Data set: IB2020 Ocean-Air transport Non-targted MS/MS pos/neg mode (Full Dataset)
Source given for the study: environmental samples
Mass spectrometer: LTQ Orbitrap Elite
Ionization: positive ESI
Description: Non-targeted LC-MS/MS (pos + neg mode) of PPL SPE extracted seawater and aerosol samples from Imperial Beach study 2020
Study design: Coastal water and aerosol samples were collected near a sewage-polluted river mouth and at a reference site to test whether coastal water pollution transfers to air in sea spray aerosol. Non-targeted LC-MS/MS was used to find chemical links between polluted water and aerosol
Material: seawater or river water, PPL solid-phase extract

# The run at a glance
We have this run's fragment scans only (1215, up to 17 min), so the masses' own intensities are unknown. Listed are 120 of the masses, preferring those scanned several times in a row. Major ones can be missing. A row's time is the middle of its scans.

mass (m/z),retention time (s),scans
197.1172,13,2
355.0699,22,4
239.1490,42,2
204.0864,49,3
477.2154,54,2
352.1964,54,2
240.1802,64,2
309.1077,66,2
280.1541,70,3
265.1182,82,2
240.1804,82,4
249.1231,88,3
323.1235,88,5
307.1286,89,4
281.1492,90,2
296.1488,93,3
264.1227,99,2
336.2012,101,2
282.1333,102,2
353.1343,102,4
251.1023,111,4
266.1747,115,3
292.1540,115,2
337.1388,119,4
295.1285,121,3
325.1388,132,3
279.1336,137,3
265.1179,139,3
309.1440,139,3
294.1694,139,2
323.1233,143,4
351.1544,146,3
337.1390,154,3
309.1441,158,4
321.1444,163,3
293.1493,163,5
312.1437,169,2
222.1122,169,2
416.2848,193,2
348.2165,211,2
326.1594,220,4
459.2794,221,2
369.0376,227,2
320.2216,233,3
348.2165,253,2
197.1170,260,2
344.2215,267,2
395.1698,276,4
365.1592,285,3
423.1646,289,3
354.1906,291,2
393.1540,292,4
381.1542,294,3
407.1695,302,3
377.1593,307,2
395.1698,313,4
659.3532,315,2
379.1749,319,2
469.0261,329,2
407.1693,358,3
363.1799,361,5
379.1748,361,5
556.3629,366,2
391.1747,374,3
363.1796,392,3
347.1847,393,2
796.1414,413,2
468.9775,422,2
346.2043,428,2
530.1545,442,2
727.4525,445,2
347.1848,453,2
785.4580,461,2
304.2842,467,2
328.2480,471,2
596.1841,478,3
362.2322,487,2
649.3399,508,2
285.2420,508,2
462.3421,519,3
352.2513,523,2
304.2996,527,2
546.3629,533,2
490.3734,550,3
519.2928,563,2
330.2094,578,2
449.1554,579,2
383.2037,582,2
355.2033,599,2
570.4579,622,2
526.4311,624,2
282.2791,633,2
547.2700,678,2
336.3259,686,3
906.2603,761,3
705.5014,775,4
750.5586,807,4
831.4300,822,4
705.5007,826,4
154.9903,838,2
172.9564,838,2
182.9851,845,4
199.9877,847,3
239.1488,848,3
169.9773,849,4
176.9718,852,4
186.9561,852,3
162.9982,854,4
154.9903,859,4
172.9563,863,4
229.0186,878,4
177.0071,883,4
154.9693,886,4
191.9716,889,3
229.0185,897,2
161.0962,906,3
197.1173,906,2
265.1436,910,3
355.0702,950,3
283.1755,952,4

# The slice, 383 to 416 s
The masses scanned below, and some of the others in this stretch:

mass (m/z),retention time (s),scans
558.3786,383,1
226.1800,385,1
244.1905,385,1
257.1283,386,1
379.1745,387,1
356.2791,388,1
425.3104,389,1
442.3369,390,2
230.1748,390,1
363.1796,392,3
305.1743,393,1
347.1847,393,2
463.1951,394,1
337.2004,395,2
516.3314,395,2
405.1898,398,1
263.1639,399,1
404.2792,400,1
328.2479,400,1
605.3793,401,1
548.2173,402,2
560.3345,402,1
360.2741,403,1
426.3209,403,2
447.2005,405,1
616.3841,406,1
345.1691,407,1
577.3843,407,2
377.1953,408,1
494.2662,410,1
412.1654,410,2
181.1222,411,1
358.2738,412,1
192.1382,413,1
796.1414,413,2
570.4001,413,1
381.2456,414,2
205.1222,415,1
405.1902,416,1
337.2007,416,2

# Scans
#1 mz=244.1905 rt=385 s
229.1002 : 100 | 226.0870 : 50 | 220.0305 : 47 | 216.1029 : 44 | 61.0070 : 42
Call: Composition C13H26NO3+; not identified further. This scan alone may not settle the call.

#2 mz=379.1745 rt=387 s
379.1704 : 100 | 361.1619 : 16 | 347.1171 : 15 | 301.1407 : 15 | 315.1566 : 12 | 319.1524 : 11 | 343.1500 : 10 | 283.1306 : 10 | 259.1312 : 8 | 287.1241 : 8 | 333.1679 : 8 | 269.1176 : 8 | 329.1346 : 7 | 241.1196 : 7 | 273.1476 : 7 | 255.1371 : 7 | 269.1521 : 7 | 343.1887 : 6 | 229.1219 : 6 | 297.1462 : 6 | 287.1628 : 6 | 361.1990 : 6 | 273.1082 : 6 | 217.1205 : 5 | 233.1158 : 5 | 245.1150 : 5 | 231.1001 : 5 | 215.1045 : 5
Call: Losses from the precursor: H2O to 361.1619, CH2O2 to 333.1679, C2H4O2 to 319.1524, CH2O2 + H2O to 315.1566. Formula: undetermined. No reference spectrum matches.

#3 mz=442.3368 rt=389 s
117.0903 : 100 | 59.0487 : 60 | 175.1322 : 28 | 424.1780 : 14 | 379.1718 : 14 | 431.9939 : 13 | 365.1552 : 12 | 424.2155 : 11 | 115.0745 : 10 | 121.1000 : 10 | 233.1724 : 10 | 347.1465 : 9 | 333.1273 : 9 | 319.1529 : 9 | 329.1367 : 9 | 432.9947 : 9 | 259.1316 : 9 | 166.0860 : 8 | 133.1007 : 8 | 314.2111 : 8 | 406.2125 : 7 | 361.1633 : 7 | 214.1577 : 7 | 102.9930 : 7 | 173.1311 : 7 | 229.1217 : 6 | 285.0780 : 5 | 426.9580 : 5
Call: [M+NH4]+ of C21H44O8, probably PPG (7), CC(O)COC(C)COC(C)COC(C)COC(C)COC(C)COC(C)CO. Estimated probability 0.83.
Ranked candidates for C21H44O8 [M+NH4]+:
  PPG (7), CC(O)COC(C)COC(C)COC(C)COC(C)COC(C)COC(C)CO, p=83%
  something else, p=17%
Peak formulas, by exact mass:
  59.0487: C3H7O+
  115.0745: C6H11O2+
  117.0903: C6H13O2+
  121.1000: C9H13+
  133.1007: C10H13+
  166.0860: C9H12NO2+
  173.1311: C13H17+
  175.1322: C9H19O3+
  214.1577: C15H20N+

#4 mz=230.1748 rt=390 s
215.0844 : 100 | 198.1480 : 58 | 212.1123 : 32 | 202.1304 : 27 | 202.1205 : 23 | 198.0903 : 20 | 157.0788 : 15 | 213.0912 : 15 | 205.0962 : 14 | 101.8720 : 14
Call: Composition C12H24NO3+; not identified further. This scan alone may not settle the call.

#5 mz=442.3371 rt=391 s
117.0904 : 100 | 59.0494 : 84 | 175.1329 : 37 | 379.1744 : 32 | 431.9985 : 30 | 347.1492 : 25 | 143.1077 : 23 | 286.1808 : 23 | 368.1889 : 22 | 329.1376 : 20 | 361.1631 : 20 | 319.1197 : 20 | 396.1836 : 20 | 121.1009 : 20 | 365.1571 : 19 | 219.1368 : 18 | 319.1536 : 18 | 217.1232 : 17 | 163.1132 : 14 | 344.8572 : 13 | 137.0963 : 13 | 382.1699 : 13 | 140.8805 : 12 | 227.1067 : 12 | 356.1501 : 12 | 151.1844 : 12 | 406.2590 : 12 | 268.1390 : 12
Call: [M+NH4]+ of C21H44O8; probably PPG (7), CC(O)COC(C)COC(C)COC(C)COC(C)COC(C)COC(C)CO or a near isomer.

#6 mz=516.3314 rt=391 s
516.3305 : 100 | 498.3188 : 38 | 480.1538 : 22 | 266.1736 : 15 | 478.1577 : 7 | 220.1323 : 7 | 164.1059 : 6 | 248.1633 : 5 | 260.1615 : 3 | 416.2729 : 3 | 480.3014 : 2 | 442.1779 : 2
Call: Tentative composition C30H46NO6+. Estimated probability 0.68.
Peak formulas, by exact mass:
  164.1059: C10H14NO+
  220.1323: C13H18NO2+
  248.1633: C15H22NO2+
  266.1736: C15H24NO3+
  498.3188: C30H44NO5+ (H2O lost)
  516.3305: C30H46NO6+ precursor

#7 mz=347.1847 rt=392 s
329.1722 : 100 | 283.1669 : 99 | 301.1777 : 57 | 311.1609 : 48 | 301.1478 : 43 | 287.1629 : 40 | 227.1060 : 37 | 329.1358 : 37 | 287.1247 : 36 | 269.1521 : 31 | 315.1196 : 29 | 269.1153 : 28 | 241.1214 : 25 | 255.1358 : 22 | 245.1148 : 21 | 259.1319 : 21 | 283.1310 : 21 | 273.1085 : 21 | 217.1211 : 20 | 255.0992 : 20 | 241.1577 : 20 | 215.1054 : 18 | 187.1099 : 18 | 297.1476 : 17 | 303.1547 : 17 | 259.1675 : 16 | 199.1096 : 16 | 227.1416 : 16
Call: Losses from the precursor: H2O to 329.1722, CH2O2 to 301.1777, C2H4O2 to 287.1629, CH2O2 + H2O to 283.1669. Formula: undetermined. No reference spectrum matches.

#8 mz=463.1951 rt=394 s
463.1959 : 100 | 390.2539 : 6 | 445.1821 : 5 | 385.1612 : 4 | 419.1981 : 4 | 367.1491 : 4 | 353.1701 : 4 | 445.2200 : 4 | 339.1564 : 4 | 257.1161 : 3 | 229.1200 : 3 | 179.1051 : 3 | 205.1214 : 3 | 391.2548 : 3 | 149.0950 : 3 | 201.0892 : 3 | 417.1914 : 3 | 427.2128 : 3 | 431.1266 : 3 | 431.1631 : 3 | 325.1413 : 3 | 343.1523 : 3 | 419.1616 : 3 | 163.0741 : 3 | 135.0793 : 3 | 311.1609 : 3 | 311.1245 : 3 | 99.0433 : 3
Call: Ion C24H31O9+, likely [M+H]+ of C24H30O9; structure open. This scan alone may not settle the call. Estimated probability 0.73.
Ranked candidates for C24H30O9 [M+H]+:
  COC(=O)C1CC(OC(C)=O)C(=O)C2C1(C)CCC1C(=O)OC(C(O)c3ccco3)CC12C, p=17%
  COC(=O)C1CC(OC(C)=O)C(=O)C2C1(C)CCC1C(=O)OC(c3ccoc3CO)CC12C, p=15%
  Retrocalamin, COC(=O)CC(O)C1(C)CC(=O)C(O)C2(C)C1CCC1(C)C(c3ccoc3)OC(=O)C3OC312, p=4%
  something else, p=64%
Peak formulas, by exact mass:
  99.0433: C5H7O2+
  135.0793: C9H11O+
  149.0950: C10H13O+
  163.0741: C10H11O2+
  179.1051: C11H15O2+
  201.0892: C13H13O2+
  205.1214: C13H17O2+
  257.1161: C16H17O3+
  325.1413: C20H21O4+
  339.1564: C21H23O4+
  343.1523: C20H23O5+
  445.1821: C24H29O8+ (H2O lost)
  463.1959: C24H31O9+ precursor

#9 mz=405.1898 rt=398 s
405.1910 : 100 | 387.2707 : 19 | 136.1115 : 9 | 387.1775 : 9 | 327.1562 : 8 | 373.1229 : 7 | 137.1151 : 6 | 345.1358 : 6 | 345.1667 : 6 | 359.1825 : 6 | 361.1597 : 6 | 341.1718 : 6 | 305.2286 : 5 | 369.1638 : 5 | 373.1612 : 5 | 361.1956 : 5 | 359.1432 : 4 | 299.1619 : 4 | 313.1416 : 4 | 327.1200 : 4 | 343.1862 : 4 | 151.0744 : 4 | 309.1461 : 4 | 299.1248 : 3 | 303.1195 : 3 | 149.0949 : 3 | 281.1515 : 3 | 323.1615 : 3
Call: Composition C22H29O7+; not identified further. This scan alone may not settle the call.

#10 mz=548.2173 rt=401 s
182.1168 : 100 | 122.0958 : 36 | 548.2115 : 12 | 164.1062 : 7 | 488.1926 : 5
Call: Candidate ion formulas, none certain: C24H40NO9P2+ 0.70. If right, neutral C24H39NO9P2, [M+H]+. If C24H40NO9P2+: assigned product ions: 488.1926 C22H36NO7P2+, 182.1168 C10H16NO2+, 164.1062 C10H14NO+, 122.0958 C8H12N+. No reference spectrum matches.

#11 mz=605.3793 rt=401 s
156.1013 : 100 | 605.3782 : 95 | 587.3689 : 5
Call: Tentative composition C33H53N2O8+. Estimated probability 0.56.
Peak formulas, by exact mass:
  156.1013: C8H14NO2+
  605.3782: C33H53N2O8+ precursor

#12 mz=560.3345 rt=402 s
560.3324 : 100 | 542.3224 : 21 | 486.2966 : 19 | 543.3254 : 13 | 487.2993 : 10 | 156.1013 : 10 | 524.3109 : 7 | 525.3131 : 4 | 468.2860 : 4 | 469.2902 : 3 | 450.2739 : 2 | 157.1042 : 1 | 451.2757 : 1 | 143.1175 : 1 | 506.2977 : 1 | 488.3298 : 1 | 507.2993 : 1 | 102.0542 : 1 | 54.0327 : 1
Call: Losses from the precursor: H2O to 542.3224, 2 H2O to 524.3109. Fragments with one fitting formula: 156.1013 C8H14NO2+, 143.1175 C7H15N2O+. Formula: undetermined. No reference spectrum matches.

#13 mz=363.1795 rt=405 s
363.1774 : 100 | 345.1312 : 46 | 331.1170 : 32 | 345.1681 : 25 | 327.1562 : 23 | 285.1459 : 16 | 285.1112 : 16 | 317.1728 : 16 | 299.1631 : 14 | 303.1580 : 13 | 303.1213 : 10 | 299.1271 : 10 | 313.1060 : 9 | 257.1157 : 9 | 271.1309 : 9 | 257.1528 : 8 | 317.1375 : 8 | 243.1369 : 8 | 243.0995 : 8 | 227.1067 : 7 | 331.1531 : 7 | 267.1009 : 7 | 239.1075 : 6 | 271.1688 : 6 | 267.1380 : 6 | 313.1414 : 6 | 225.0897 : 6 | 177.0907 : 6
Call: Ion C20H27O6+, likely [M+H]+ of C20H26O6; structure open. Estimated probability 0.93.
Peak formulas, by exact mass:
  177.0907: C11H13O2+
  243.0995: C15H15O3+
  243.1369: C16H19O2+
  257.1157: C16H17O3+
  257.1528: C17H21O2+
  267.1009: C17H15O3+
  271.1309: C17H19O3+ (C3H8O3 lost)
  271.1688: C18H23O2+ (C2H4O4 lost)
  285.1112: C17H17O4+
  299.1271: C18H19O4+
  299.1631: C19H23O3+ (CH2O2 + H2O lost)
  303.1213: C17H19O5+ (C3H8O lost)
  303.1580: C18H23O4+ (C2H4O2 lost)
  313.1414: C19H21O4+
  317.1375: C18H21O5+ (C2H6O lost)
  317.1728: C19H25O4+ (CH2O2 lost)
  331.1531: C19H23O5+ (CH4O lost)
  345.1681: C20H25O5+ (H2O lost)
  363.1774: C20H27O6+ precursor

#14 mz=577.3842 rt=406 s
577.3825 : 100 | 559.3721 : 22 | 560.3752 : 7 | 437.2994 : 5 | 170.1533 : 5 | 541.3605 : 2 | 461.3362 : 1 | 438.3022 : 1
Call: Tentative composition C32H53N2O7+. Estimated probability 0.66.
Peak formulas, by exact mass:
  170.1533: C10H20NO+
  437.2994: C24H41N2O5+
  461.3362: C27H45N2O4+
  541.3605: C32H49N2O5+ (2 H2O lost)
  559.3721: C32H51N2O6+ (H2O lost)
  577.3825: C32H53N2O7+ precursor

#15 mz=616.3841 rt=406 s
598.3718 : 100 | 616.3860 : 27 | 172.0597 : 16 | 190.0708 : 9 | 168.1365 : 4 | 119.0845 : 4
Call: Tentative composition C35H54NO8+. Estimated probability 0.85.
Peak formulas, by exact mass:
  119.0845: C9H11+
  172.0597: C7H10NO4+
  190.0708: C7H12NO5+
  598.3718: C35H52NO7+ (H2O lost)
  616.3860: C35H54NO8+ precursor

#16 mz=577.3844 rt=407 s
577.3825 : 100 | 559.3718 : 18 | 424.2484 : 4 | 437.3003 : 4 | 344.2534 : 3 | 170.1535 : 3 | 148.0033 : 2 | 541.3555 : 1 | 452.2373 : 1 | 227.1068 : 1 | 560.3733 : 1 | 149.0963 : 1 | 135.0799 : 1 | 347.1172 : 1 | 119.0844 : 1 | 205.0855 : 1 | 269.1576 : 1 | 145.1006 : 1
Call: Tentative composition C32H53N2O7+. Another ion of the same compound would help confirm this. Estimated probability 0.59.
Peak formulas, by exact mass:
  119.0844: C9H11+
  135.0799: C9H11O+
  145.1006: C11H13+
  149.0963: C10H13O+
  170.1535: C10H20NO+
  205.0855: C12H13O3+
  269.1576: C11H25O7+
  437.3003: C24H41N2O5+
  559.3718: C32H51N2O6+ (H2O lost)
  577.3825: C32H53N2O7+ precursor

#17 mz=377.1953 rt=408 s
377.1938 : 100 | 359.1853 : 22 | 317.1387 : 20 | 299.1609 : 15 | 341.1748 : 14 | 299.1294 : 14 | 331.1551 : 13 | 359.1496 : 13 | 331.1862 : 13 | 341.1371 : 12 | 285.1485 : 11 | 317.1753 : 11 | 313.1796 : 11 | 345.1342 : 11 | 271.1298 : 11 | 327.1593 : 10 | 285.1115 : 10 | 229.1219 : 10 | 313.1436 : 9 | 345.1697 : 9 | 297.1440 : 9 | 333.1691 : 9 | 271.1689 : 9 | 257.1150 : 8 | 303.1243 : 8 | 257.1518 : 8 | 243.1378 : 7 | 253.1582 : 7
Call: Ion C21H29O6+, likely [M+H]+ of C21H28O6; structure open.

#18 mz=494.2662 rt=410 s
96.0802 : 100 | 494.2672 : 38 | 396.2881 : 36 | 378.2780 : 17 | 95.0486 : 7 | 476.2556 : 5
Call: Losses from the precursor: H3PO4 to 396.2881. Fragments with one fitting formula: 96.0802 C6H10N+, 95.0486 C6H7O+. Formula: undetermined. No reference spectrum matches.

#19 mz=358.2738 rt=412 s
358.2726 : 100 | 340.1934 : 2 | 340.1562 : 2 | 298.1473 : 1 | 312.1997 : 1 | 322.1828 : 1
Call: Tentative composition C23H36NO2+. This scan alone may not settle the call.

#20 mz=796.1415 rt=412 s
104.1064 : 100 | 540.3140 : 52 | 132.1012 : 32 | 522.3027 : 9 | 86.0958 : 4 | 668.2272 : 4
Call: Fragments with one fitting formula: 132.1012 C6H14NO2+, 104.1064 C5H14NO+. Possible markers: 104.1064 (choline). Formula: undetermined. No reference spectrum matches.

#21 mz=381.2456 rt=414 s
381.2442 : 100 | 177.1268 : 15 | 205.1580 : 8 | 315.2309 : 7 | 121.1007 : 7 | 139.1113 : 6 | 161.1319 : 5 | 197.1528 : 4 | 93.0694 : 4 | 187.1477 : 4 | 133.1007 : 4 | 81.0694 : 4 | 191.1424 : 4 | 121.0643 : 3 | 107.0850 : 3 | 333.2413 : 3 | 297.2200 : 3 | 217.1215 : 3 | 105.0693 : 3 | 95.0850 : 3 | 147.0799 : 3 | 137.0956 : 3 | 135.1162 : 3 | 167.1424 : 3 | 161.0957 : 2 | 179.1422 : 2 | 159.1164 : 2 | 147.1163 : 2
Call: Losses from the precursor: CH4S to 333.2413. Candidate ion formulas, none certain: C22H37O3S+ 0.75. If C22H37O3S+: assigned ions: 333.2413 C21H33O3+, 315.2309 C21H31O2+, 297.2200 C21H29O+, 217.1215 C14H17O2+, 205.1580 C14H21O+, 197.1528 C12H21O2+, 191.1424 C13H19O+, 187.1477 C14H19+, 179.1422 C12H19O+, 177.1268 C12H17O+, 167.1424 C11H19O+, 161.1319 C12H17+, 161.0957 C11H13O+, 159.1164 C12H15+, 147.1163 C11H15+, 147.0799 C10H11O+, 139.1113 C9H15O+, 137.0956 C9H13O+, 135.1162 C10H15+, 133.1007 C10H13+, 121.1007 C9H13+, 121.0643 C8H9O+, 107.0850 C8H11+, 105.0693 C8H9+, 95.0850 C7H11+, 93.0694 C7H9+, 81.0694 C6H9+. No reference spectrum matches.

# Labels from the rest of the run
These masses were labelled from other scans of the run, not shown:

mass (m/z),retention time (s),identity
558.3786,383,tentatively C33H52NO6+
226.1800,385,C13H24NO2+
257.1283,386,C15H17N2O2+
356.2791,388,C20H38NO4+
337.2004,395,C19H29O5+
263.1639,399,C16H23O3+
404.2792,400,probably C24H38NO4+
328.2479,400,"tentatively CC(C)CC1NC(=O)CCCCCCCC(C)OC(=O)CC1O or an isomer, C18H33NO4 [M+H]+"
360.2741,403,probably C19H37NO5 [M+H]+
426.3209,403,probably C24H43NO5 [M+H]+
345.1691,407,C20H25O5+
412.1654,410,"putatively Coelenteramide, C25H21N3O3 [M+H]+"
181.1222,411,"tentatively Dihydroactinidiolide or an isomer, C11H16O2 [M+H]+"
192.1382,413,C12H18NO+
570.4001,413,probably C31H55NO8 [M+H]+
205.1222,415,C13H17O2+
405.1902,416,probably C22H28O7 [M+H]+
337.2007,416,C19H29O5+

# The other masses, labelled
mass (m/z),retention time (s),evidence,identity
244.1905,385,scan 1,probably C13H26NO3+
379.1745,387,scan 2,no label
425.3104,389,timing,"probably [M+H]+ of the molecule that gives 442.3369 (likely PPG (7)), usually a lab contaminant"
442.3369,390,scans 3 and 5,"likely PPG (7), C21H44O8 [M+NH4]+, usually a lab contaminant"
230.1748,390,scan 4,probably C12H24NO3+
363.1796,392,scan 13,probably C20H26O6 [M+H]+
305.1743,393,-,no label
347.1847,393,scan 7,no label
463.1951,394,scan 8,probably C24H30O9 [M+H]+
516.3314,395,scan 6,tentatively C30H46NO6+
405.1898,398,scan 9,probably C22H29O7+
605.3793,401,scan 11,tentatively C33H53N2O8+
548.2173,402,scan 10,no label
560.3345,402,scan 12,no label
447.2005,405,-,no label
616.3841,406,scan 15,tentatively C35H54NO8+
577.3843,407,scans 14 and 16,tentatively C32H53N2O7+
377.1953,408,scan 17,probably C21H28O6 [M+H]+
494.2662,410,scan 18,no label
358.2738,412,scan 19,tentatively C23H36NO2+
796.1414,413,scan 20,no label
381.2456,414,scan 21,no label

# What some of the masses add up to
- At 390 s, 2 masses probably come from one molecule, likely PPG (7) (C21H44O8), usually a lab contaminant: 442.3369 [M+NH4]+ and 425.3104 [M+H]+.